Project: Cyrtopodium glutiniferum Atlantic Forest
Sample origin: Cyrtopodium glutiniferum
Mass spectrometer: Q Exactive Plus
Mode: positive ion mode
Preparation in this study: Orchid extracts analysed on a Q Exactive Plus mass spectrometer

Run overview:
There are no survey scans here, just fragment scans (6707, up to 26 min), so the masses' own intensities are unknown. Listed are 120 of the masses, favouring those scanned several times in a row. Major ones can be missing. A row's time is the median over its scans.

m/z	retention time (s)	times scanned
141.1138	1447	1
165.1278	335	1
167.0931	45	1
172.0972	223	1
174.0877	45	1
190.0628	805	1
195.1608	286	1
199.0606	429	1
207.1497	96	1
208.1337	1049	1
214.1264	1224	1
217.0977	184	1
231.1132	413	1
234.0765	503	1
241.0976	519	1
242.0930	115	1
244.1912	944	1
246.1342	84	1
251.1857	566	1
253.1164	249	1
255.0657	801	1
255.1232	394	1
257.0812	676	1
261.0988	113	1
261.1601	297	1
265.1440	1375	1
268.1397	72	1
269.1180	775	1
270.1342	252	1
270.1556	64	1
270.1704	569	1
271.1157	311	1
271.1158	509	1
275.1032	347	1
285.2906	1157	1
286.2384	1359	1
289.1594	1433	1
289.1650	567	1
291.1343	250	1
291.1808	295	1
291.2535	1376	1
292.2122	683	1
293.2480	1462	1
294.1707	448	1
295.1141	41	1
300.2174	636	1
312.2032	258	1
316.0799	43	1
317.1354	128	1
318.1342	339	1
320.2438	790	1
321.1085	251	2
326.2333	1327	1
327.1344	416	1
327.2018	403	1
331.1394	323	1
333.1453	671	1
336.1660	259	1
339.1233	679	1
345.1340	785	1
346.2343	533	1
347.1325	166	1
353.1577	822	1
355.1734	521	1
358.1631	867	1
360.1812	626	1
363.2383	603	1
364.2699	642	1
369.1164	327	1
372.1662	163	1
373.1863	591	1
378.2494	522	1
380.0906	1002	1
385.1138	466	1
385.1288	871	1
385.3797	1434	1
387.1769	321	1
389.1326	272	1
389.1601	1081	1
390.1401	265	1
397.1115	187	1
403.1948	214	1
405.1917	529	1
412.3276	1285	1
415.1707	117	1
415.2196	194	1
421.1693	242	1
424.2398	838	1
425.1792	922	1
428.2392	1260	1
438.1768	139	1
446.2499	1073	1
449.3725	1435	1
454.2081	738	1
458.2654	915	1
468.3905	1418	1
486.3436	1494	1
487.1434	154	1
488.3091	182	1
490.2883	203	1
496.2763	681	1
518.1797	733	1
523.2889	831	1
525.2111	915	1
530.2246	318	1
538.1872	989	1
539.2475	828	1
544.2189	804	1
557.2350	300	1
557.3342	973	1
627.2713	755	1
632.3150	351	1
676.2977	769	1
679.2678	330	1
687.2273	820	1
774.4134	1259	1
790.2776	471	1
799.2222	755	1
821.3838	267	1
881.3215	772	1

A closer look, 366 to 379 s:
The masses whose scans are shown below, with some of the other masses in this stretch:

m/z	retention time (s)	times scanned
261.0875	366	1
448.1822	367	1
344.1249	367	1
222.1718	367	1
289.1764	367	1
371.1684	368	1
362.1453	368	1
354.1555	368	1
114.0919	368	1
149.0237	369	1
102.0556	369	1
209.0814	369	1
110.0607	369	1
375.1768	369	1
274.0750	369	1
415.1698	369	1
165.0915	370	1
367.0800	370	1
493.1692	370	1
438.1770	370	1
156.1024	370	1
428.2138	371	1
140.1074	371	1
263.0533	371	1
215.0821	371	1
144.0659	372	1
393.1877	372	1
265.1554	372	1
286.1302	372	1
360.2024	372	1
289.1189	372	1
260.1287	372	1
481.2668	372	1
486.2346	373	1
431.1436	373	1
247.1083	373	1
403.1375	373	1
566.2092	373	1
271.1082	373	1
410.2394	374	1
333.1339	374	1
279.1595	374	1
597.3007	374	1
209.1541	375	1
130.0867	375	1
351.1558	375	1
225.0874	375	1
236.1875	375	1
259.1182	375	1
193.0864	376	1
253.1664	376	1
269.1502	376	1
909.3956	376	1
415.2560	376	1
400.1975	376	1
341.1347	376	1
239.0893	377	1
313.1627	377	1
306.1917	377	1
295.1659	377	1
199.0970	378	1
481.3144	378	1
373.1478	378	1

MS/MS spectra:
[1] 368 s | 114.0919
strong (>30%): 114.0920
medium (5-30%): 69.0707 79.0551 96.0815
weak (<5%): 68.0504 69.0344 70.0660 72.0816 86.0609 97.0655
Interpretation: Ion formula C6H12NO+; adduct and structure open. Confidence 1.00.
Fragment ions:
- 114.0920 precursor
- 97.0655 C6H9O+ loss of NH3
- 96.0815 C6H10N+ loss of H2O
- 86.0609 C4H8NO+ loss of C2H4
- 79.0551 C6H7+ loss of H2O + NH3
- 72.0816 C4H10N+ loss of C2H2O
- 70.0660 C4H8N+ loss of C2H4O
- 69.0707 C5H9+ loss of CH3NO
- 69.0344 C4H5O+ loss of C2H7N
- 68.0504 C4H6N+ loss of C2H6O

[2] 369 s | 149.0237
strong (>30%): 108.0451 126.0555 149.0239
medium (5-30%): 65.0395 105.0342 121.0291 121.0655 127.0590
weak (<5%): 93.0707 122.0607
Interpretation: Best ion formula, uncertain: C8H5O3+. The call may need more than this one scan. Much of the strong signal is not assigned to this ion.

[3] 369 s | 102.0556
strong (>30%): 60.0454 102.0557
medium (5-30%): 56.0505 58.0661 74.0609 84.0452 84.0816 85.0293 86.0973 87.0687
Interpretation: Ion formula C4H8NO2+; adduct and structure open. Confidence 0.99.
Fragment ions:
- 102.0557 precursor
- 85.0293 C4H5O2+ loss of NH3
- 84.0452 C4H6NO+ loss of H2O
- 74.0609 C3H8NO+ loss of CO
- 60.0454 C2H6NO+ loss of C2H2O
- 58.0661 C3H8N+ loss of CO2
- 56.0505 C3H6N+ loss of CH2O2

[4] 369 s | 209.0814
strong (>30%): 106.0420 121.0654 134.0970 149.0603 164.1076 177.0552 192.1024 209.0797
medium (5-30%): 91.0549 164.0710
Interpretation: Ion formula C11H13O4+; adduct and structure open. May be an in-source fragment. Confidence 1.00.
Fragment ions:
- 209.0797 precursor
- 177.0552 C10H9O3+ loss of CH4O
- 149.0603 C9H9O2+ loss of C2H4O2
- 121.0654 C8H9O+ loss of C3H4O3
- 106.0420 C7H6O+•
- 91.0549 C7H7+

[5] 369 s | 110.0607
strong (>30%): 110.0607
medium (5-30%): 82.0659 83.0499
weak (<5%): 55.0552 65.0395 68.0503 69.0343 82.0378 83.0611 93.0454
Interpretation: Ion formula C6H8NO+; adduct and structure open. Confidence 0.95.
Fragment ions:
- 110.0607 precursor
- 83.0499 C5H7O+ loss of HCN
- 82.0659 C5H8N+ loss of CO
- 69.0343 C4H5O+ loss of C2H3N
- 68.0503 C4H6N+ loss of C2H2O
- 65.0395 C5H5+ loss of CH3NO
- 55.0552 C4H7+ loss of C2HNO

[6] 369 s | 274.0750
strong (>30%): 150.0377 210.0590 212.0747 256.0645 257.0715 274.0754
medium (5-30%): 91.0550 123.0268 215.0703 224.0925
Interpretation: Mass differences fit H2O to 256.0645, CH2O2 + H2O to 210.0590. Formula candidates: C11H16NO5S+, score 0.89. If right, neutral C11H15NO5S, [M+H]+. If C11H16NO5S+: fragment formulas: 256.0645 C11H14NO4S+, 224.0925 C11H14NO4+, 212.0747 C10H14NO2S+, 210.0590 C10H12NO2S+, 150.0377 C8H8NS+, 123.0268 C7H7S+, 91.0550 C7H7+.

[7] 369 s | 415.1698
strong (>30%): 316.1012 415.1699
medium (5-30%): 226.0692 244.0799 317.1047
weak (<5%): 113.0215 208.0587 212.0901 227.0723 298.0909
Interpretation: C16H28N2NaO9+; most likely C16H28N2O9 as [M+Na]+. No structure assigned. Confidence 0.99.
Fragment ions:
- 415.1699 precursor
- 316.1012 C11H19NNaO8+ loss of C5H9NO
- 298.0909 C11H17NNaO7+
- 244.0799 C8H15NNaO6+
- 226.0692 C8H13NNaO5+
- 212.0901 C8H15NNaO4+
- 208.0587 C8H11NNaO4+
- 113.0215 C3H6NaO3+
Candidates for C16H28N2O9 [M+Na]+, with the chance of each:
- CC(=O)NC1C(O)OC(CO)C(O)C1OC(C)C(=O)NC(C(=O)O)C(C)C (in silico), p=0.11
- CC(=O)NC(C=O)C(OC(C)C(=O)NC(C(=O)O)C(C)C)C(O)C(O)CO (in silico), p=0.07
- other, p=0.82

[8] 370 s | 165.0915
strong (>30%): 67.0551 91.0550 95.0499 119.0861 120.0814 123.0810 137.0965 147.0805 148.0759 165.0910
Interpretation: Mass differences fit H2O to 147.0805, CO to 137.0965, C2H2O to 123.0810, CH2O2 to 119.0861. By mass alone: 137.0965 C9H13O+, 123.0810 C8H11O+, 120.0814 C8H10N+, 119.0861 C9H11+, 95.0499 C6H7O+, 91.0550 C7H7+. Often a marker: 120.0814 (phenylalanine immonium), 91.0550 (benzyl or tropylium); isomers are possible.

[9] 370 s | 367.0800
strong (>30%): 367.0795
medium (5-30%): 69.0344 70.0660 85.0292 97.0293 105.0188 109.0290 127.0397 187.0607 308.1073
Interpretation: By mass alone: 127.0397 C6H7O3+, 109.0290 C6H5O2+, 105.0188 C3H5O4+, 97.0293 C5H5O2+, 85.0292 C4H5O2+.

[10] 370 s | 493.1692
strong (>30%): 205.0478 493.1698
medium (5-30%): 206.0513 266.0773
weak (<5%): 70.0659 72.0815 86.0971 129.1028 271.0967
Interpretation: C22H30NaO11+; most likely C22H30O11 as [M+Na]+. No structure assigned. Confidence 0.93.
Fragment ions:
- 493.1698 precursor
- 205.0478 C9H10NaO4+
Candidates for C22H30O11 [M+Na]+, with the chance of each:
- COc1cc(C(O)C(CO)Oc2c(OC)cc(C(O)C(O)CO)cc2OC)cc(OC)c1O (in silico), p=0.18
- other, p=0.82

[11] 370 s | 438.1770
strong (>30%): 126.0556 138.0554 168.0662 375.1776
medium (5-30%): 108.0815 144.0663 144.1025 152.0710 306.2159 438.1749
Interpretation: Best ion formula, uncertain: C21H28NO9+. A better scan would help confirm this. Confidence 0.81.
Fragment ions:
- 438.1749 precursor
- 168.0662 C8H10NO3+
- 152.0710 C8H10NO2+
- 144.1025 C7H14NO2+
- 144.0663 C6H10NO3+
- 138.0554 C7H8NO2+
- 126.0556 C6H8NO2+
- 108.0815 C7H10N+

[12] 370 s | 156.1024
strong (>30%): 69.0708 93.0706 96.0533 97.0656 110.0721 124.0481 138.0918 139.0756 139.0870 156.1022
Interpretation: Ion formula C8H14NO2+; adduct and structure open. Confidence 0.98.
Fragment ions:
- 156.1022 precursor
- 139.0756 C8H11O2+ loss of NH3
- 138.0918 C8H12NO+ loss of H2O
- 97.0656 C6H9O+ loss of C2H5NO
- 93.0706 C7H9+ loss of CH5NO2
- 69.0708 C5H9+ loss of C3H5NO2
Candidates for C8H13NO2 [M+H]+, with the chance of each:
- C=C1CC(N)C(C(=O)O)C1C, p=0.07
- Bemegride, CCC1(C)CC(=O)NC(=O)C1, p=0.04
- other, p=0.89

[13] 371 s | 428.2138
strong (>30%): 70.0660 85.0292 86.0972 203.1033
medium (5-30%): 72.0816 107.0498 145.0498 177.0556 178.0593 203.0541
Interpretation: Ion formula C17H34NO11+; adduct and structure open. A better scan would help confirm this. Confidence 0.98.
Fragment ions:
- 177.0556 C10H9O3+
- 145.0498 C6H9O4+
- 107.0498 C7H7O+
- 85.0292 C4H5O2+

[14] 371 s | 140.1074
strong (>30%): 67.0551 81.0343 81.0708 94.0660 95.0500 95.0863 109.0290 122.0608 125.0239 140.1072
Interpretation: Ion formula C8H14NO+; adduct and structure open. Confidence 0.94.
Fragment ions:
- 140.1072 precursor
- 95.0863 C7H11+ loss of CH3NO
- 95.0500 C6H7O+ loss of C2H7N
- 94.0660 C6H8N+ loss of C2H6O
- 81.0708 C6H9+ loss of C2H5NO
- 81.0343 C5H5O+ loss of C3H9N
- 67.0551 C5H7+ loss of C3H7NO

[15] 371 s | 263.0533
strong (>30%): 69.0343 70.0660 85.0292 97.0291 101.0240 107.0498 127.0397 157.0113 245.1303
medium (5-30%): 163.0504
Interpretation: By mass alone: 127.0397 C6H7O3+, 107.0498 C7H7O+, 101.0240 C4H5O3+, 97.0291 C5H5O2+, 85.0292 C4H5O2+, 69.0343 C4H5O+.

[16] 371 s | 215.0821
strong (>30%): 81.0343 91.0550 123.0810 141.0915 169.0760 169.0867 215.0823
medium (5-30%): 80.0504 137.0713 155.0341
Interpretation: Best ion formula, uncertain: C12H11N2O2+. A better scan would help confirm this.

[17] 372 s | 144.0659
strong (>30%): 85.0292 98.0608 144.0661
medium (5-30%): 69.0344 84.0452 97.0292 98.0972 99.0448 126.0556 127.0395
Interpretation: Ion formula C6H10NO3+; adduct and structure open. Confidence 0.99.
Fragment ions:
- 144.0661 precursor
- 127.0395 C6H7O3+ loss of NH3
- 126.0556 C6H8NO2+ loss of H2O
- 99.0448 C5H7O2+ loss of CH3NO
- 98.0608 C5H8NO+ loss of CH2O2
- 97.0292 C5H5O2+ loss of CH5NO
- 85.0292 C4H5O2+ loss of C2H5NO
- 84.0452 C4H6NO+ loss of C2H4O2
- 69.0344 C4H5O+ loss of C2H5NO2

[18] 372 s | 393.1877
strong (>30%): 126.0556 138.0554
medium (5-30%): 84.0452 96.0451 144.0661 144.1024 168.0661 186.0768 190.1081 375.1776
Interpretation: Appears at about the same time as scan 7, and the two masses fit one molecule, C16H28N2O9, as [M+Na]+ there and [M+H]+ here. That would make the ion C16H29N2O9+.
Fragment ions:
- 375.1776 C16H27N2O8+ loss of H2O
- 190.1081 C8H16NO4+
- 186.0768 C8H12NO4+
- 168.0661 C8H10NO3+
- 144.1024 C7H14NO2+
- 144.0661 C6H10NO3+
- 138.0554 C7H8NO2+
- 126.0556 C6H8NO2+
- 96.0451 C5H6NO+
- 84.0452 C4H6NO+
Candidates for C16H28N2O9 [M+H]+, with the chance of each:
- CC(=O)NC1C(O)OC(CO)C(O)C1OC(C)C(=O)NC(C(=O)O)C(C)C (in silico), p=0.10
- CC(=O)NC(C=O)C(OC(C)C(=O)NC(C(=O)O)C(C)C)C(O)C(O)CO (in silico), p=0.03
- other, p=0.87

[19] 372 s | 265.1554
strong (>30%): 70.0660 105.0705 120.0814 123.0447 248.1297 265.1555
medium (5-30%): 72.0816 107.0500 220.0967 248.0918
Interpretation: C14H21N2O3+; most likely C14H20N2O3 as [M+H]+. No structure assigned. Confidence 0.84.
Fragment ions:
- 265.1555 precursor
- 248.1297 C14H18NO3+ loss of NH3
- 123.0447 C7H7O2+
- 120.0814 C8H10N+
- 107.0500 C7H7O+
- 105.0705 C8H9+
- 72.0816 C4H10N+
- 70.0660 C4H8N+

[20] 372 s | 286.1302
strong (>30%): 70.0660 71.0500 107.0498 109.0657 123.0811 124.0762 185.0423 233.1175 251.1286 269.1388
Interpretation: Best ion formula, uncertain: C13H20NO6+. A better scan would help confirm this. Confidence 0.72.
Fragment ions:
- 124.0762 C7H10NO+
- 123.0811 C8H11O+
- 109.0657 C7H9O+
- 107.0498 C7H7O+
- 71.0500 C4H7O+
- 70.0660 C4H8N+

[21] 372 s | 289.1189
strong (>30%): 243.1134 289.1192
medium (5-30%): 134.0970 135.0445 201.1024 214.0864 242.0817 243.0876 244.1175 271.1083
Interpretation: C15H17N2O4+; most likely C15H16N2O4 as [M+H]+. No structure assigned. Confidence 0.94.
Fragment ions:
- 289.1192 precursor
- 271.1083 C15H15N2O3+ loss of H2O
- 243.1134 C14H15N2O2+ loss of CH2O2
- 242.0817 C14H12NO3+ loss of CH5NO
- 201.1024 C12H13N2O+ loss of C3H4O3
- 135.0445 C8H7O2+
- 134.0970 C9H12N+
Candidates for C15H16N2O4 [M+H]+, with the chance of each:
- C=C1C2=C(C(=O)C(C)=C(OC)C2=O)N2CC3C(N3C)C12O, p=0.06
- O=C1CNC2(O)C3Cc4ccc(O)c5c4C2(CCN3)C1O5, p=0.04
- other, p=0.90

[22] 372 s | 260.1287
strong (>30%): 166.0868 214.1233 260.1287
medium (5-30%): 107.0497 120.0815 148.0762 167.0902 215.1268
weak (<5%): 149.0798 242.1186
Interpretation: C15H18NO3+; most likely C15H17NO3 as [M+H]+. No structure assigned. Confidence 0.93.
Fragment ions:
- 260.1287 precursor
- 214.1233 C14H16NO+ loss of CH2O2
- 166.0868 C9H12NO2+ loss of C6H6O
- 148.0762 C9H10NO+
- 120.0815 C8H10N+
- 107.0497 C7H7O+

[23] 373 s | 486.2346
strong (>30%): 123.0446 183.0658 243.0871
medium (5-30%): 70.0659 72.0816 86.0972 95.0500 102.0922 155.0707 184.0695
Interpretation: C23H36NO10+; most likely C23H32O10 as [M+NH4]+. No structure assigned. Confidence 1.00.
Fragment ions:
- 243.0871 C11H15O6+
- 183.0658 C9H11O4+
- 155.0707 C8H11O3+
- 123.0446 C7H7O2+
- 95.0500 C6H7O+

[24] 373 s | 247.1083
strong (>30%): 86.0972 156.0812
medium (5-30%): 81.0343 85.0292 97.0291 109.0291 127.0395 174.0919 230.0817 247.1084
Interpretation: C13H15N2O3+; most likely C13H14N2O3 as [M+H]+. No structure assigned. Confidence 0.93.
Fragment ions:
- 247.1084 precursor
- 230.0817 C13H12NO3+ loss of NH3
- 174.0919 C11H12NO+ loss of C2H3NO2
- 156.0812 C11H10N+ loss of C2H5NO3
- 127.0395 C6H7O3+
- 109.0291 C6H5O2+
- 97.0291 C5H5O2+
- 85.0292 C4H5O2+
- 81.0343 C5H5O+

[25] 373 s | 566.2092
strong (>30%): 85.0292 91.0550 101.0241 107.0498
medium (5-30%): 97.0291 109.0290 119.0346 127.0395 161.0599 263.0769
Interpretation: Ion formula C23H36NO15+; adduct and structure open. Confidence 0.99.
Fragment ions:
- 263.0769 C10H15O8+
- 161.0599 C10H9O2+
- 127.0395 C6H7O3+
- 119.0346 C4H7O4+
- 109.0290 C6H5O2+
- 107.0498 C7H7O+
- 101.0241 C4H5O3+
- 97.0291 C5H5O2+
- 91.0550 C7H7+
- 85.0292 C4H5O2+

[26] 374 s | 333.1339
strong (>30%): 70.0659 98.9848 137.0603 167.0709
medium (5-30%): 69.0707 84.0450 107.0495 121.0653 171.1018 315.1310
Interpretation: Possibly a dimer of the ion at 167.0709. By mass alone: 121.0653 C8H9O+, 107.0495 C7H7O+, 84.0450 C4H6NO+, 70.0659 C4H8N+, 69.0707 C5H9+. Often a marker: 70.0659 (proline immonium); isomers are possible.

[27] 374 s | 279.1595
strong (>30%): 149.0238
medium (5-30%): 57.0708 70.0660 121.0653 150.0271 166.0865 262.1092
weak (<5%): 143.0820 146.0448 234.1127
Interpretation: C16H23O4+; most likely C16H22O4 as [M+H]+. No structure assigned. Confidence 0.90.
Fragment ions:
- 149.0238 C8H5O3+
- 121.0653 C8H9O+
- 57.0708 C4H9+

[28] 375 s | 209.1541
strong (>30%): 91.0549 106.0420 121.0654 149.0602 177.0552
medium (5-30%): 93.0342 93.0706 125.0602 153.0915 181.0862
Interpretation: C13H21O2+; most likely C13H20O2 as [M+H]+. No structure assigned. Confidence 0.78.
Fragment ions:
- 153.0915 C9H13O2+ loss of C4H8
- 125.0602 C7H9O2+ loss of C6H12
- 121.0654 C8H9O+ loss of C5H12O
- 106.0420 C7H6O+•
- 93.0706 C7H9+
- 93.0342 C6H5O+
- 91.0549 C7H7+
Candidates for C13H20O2 [M+H]+, with the chance of each:
- CC(=O)C=CC12OC1(C)CCCC2(C)C, p=0.05
- hydroxy-beta-ionone, CC(=O)C=CC1=C(C)CC(O)CC1(C)C, p=0.05
- other, p=0.90

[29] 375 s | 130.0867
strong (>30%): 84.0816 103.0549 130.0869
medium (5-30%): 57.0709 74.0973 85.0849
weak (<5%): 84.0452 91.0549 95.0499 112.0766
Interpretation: C6H12NO2+; most likely C6H11NO2 as [M+H]+. No structure assigned. Confidence 0.91.
Fragment ions:
- 130.0869 precursor
- 95.0499 C6H7O+ loss of H2O + NH3
- 84.0816 C5H10N+ loss of CH2O2
- 84.0452 C4H6NO+ loss of C2H6O
- 74.0973 C4H12N+ loss of C2O2
- 57.0709 C4H9+ loss of C2H3NO2

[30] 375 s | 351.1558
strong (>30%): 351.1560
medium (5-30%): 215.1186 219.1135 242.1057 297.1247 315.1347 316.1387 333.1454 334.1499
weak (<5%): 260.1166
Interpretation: C17H23N2O6+; most likely C17H22N2O6 as [M+H]+. No structure assigned. Confidence 0.81.
Fragment ions:
- 351.1560 precursor
- 333.1454 C17H21N2O5+ loss of H2O
- 297.1247 C17H17N2O3+ loss of 3 H2O
- 260.1166 C14H16N2O3+•
- 242.1057 C14H14N2O2+•
- 219.1135 C12H15N2O2+
- 215.1186 C13H15N2O+

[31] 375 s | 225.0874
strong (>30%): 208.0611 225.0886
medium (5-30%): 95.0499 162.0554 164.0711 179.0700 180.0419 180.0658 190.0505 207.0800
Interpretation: C10H13N2O4+; most likely C10H12N2O4 as [M+H]+. No structure assigned. Confidence 0.73.
Fragment ions:
- 225.0886 precursor
- 208.0611 C10H10NO4+ loss of NH3
- 190.0505 C10H8NO3+ loss of H2O + NH3
- 180.0658 C9H10NO3+ loss of CH3NO
- 180.0419 C9H8O4+•
- 164.0711 C9H10NO2+ loss of CH3NO2
- 162.0554 C9H8NO2+ loss of CH5NO2
- 95.0499 C6H7O+

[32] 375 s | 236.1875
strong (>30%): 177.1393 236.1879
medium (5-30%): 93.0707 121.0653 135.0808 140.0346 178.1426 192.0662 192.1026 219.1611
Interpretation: C12H22N5+; most likely C12H21N5 as [M+H]+. No structure assigned. Confidence 0.96.
Fragment ions:
- 236.1879 precursor
- 219.1611 C12H19N4+ loss of NH3
- 177.1393 C11H17N2+ loss of CH5N3
- 93.0707 C7H9+

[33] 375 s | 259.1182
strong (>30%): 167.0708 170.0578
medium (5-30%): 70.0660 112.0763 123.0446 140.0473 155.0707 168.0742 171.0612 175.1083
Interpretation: Formula only (level 4): C12H18O6, [M+H]+.
Fragment ions:
- 170.0578 C8H10O4+•
- 167.0708 C9H11O3+ loss of C3H8O3
- 155.0707 C8H11O3+
- 123.0446 C7H7O2+

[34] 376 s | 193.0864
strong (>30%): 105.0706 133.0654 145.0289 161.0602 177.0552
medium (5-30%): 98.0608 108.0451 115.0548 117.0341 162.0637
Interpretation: [M+H-H2O]+ of C11H14O4; probably Sinapyl alcohol, COc1cc(C=CCO)cc(OC)c1O or a near isomer. Confidence 0.71.
Fragment ions:
- 177.0552 C10H9O3+ loss of CH4
- 161.0602 C10H9O2+ loss of CH4O
- 145.0289 C9H5O2+
- 133.0654 C9H9O+ loss of C2H4O2
- 117.0341 C8H5O+ loss of C3H8O2
- 115.0548 C9H7+ loss of C2H6O3
- 105.0706 C8H9+ loss of C3H4O3
Candidates for C11H14O4 [M+H-H2O]+, with the chance of each:
- Sinapyl alcohol, COc1cc(C=CCO)cc(OC)c1O, p=0.25
- other, p=0.75

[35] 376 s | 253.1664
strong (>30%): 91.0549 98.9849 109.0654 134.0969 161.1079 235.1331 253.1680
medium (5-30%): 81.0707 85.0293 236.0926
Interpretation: By mass alone: 161.1079 C10H13N2+, 134.0969 C9H12N+, 91.0549 C7H7+, 81.0707 C6H9+. Often a marker: 91.0549 (benzyl or tropylium); isomers are possible. Formula candidates: C12H21N4O2+, score 0.42.

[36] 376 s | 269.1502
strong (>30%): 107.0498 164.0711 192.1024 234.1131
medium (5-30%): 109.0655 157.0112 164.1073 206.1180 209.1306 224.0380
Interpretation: C13H21N2O4+; most likely C13H17NO4 as [M+NH4]+. No structure assigned. Confidence 0.86.
Fragment ions:
- 234.1131 C13H16NO3+ loss of H2O + NH3
- 209.1306 C11H17N2O2+ loss of C2H4O2
- 206.1180 C12H16NO2+ loss of CH5NO2
- 192.1024 C11H14NO2+ loss of C2H7NO2
- 164.1073 C10H14NO+
- 164.0711 C9H10NO2+
- 109.0655 C7H9O+
- 107.0498 C7H7O+

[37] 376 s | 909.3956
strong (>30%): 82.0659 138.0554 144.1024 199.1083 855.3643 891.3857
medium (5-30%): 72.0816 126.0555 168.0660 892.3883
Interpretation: By mass alone: 168.0660 C8H10NO3+, 144.1024 C7H14NO2+, 138.0554 C7H8NO2+, 126.0555 C6H8NO2+, 82.0659 C5H8N+, 72.0816 C4H10N+.

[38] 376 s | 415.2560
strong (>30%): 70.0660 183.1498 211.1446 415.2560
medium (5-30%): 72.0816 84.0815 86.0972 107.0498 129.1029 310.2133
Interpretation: C19H35N4O6+; most likely C19H34N4O6 as [M+H]+. No structure assigned. Confidence 0.97. Class: Polypeptides.
Fragment ions:
- 415.2560 precursor
- 310.2133 C16H28N3O3+
- 211.1446 C11H19N2O2+
- 183.1498 C10H19N2O+
- 129.1029 C6H13N2O+
- 107.0498 C7H7O+
- 86.0972 C5H12N+
- 84.0815 C5H10N+
- 72.0816 C4H10N+
- 70.0660 C4H8N+
Candidates for C19H34N4O6 [M+H]+, with the chance of each:
- CCC(C)C(NC(=O)C1CCCN1)C(=O)NC(C(=O)NC(CO)C(=O)O)C(C)C (in silico), p=0.12
- CC(C)CC(NC(=O)C1CCCN1)C(=O)NC(C(=O)NC(CO)C(=O)O)C(C)C (in silico), p=0.05
- other, p=0.83

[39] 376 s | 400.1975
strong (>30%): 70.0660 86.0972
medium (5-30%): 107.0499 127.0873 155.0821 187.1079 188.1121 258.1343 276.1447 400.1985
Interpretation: C19H30NO8+; most likely C19H29NO8 as [M+H]+. No structure assigned. A better scan would help confirm this. Confidence 0.92.
Fragment ions:
- 400.1985 precursor
- 276.1447 C12H22NO6+
- 258.1343 C12H20NO5+
- 107.0499 C7H7O+
- 86.0972 C5H12N+
- 70.0660 C4H8N+

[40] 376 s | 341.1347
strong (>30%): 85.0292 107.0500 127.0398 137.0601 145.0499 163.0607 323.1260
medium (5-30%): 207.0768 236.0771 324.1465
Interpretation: Ion formula C15H21N2O7+; adduct and structure open. Confidence 0.91.
Fragment ions:
- 323.1260 C15H19N2O6+ loss of H2O
- 236.0771 C8H14NO7+
- 207.0768 C10H11N2O3+
- 163.0607 C6H11O5+
- 145.0499 C6H9O4+
- 137.0601 C8H9O2+
- 127.0398 C6H7O3+
- 107.0500 C7H7O+
- 85.0292 C4H5O2+

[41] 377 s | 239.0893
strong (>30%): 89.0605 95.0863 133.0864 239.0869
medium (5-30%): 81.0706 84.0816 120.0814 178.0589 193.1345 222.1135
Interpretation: By mass alone: 133.0864 C6H13O3+, 120.0814 C8H10N+, 95.0863 C7H11+, 89.0605 C4H9O2+, 84.0816 C5H10N+, 81.0706 C6H9+. Often a marker: 133.0864 (polyethylene glycol unit), 120.0814 (phenylalanine immonium), 89.0605 (polyethylene glycol unit); isomers are possible.

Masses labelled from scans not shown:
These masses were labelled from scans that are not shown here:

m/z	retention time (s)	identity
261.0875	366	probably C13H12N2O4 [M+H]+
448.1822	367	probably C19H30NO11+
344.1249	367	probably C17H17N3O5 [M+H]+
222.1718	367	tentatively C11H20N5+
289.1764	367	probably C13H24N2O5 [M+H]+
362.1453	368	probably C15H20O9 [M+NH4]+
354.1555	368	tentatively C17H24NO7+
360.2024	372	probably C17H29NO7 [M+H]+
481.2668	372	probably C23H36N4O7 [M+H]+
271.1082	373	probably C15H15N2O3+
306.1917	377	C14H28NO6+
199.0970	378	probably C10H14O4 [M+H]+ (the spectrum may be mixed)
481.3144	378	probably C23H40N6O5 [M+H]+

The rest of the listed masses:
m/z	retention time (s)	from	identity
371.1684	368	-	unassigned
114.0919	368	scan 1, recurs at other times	C6H12NO+ (perhaps background, or a peak's tail)
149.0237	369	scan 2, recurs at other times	tentatively C8H5O3+ (the spectrum may be mixed) (perhaps background, or a peak's tail)
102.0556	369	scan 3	C4H8NO2+
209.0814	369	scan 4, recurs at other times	C11H13O4+ (perhaps background, or a peak's tail)
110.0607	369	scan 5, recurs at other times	C6H8NO+ (perhaps background, or a peak's tail)
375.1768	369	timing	probably [M+H-H2O]+ of the molecule that gives 393.1877 (C16H28N2O9)
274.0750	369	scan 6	unassigned
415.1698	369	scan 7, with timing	probably [M+Na]+ of the molecule that gives 393.1877 (C16H28N2O9)
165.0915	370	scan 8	unassigned
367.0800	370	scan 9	unassigned
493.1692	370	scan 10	probably C22H30O11 [M+Na]+
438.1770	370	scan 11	tentatively C21H28NO9+
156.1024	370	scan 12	C8H14NO2+
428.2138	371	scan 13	probably C17H34NO11+
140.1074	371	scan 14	C8H14NO+
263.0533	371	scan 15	unassigned
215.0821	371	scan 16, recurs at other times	tentatively C12H11N2O2+ (perhaps background, or a peak's tail)
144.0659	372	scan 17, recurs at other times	C6H10NO3+ (perhaps background, or a peak's tail)
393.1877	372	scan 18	probably C16H28N2O9 [M+H]+
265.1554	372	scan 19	probably C14H20N2O3 [M+H]+
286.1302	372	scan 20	tentatively C13H20NO6+
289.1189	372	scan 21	probably C15H16N2O4 [M+H]+
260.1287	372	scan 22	probably C15H17NO3 [M+H]+
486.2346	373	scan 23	probably C23H32O10 [M+NH4]+
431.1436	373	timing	probably [M+K]+ of the molecule that gives 393.1877 (C16H28N2O9)
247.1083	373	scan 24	probably C13H14N2O3 [M+H]+
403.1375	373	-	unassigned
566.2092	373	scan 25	C23H36NO15+
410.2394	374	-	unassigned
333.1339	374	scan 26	unassigned
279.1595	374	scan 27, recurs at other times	probably C16H22O4 [M+H]+ (perhaps background, or a peak's tail)
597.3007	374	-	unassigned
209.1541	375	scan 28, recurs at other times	probably C13H20O2 [M+H]+ (perhaps background, or a peak's tail)
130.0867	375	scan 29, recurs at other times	probably C6H11NO2 [M+H]+ (perhaps background, or a peak's tail)
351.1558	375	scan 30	probably C17H22N2O6 [M+H]+
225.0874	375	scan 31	probably C10H12N2O4 [M+H]+
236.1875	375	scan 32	probably C12H21N5 [M+H]+
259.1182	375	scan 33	probably C12H18O6 [M+H]+
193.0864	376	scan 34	likely Sinapyl alcohol or an isomer, C11H14O4 [M+H-H2O]+
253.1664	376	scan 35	unassigned
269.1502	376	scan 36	probably C13H17NO4 [M+NH4]+
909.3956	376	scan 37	unassigned
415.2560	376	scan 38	probably C19H34N4O6 [M+H]+
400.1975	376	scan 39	probably C19H29NO8 [M+H]+
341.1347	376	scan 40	C15H21N2O7+
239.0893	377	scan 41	unassigned
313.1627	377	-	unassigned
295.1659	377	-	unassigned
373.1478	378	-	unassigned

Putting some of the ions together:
- At 372 s, 4 masses probably come from one molecule, C16H28N2O9: 393.1877 [M+H]+, 415.1698 [M+Na]+, 431.1436 [M+K]+ and 375.1768 [M+H-H2O]+.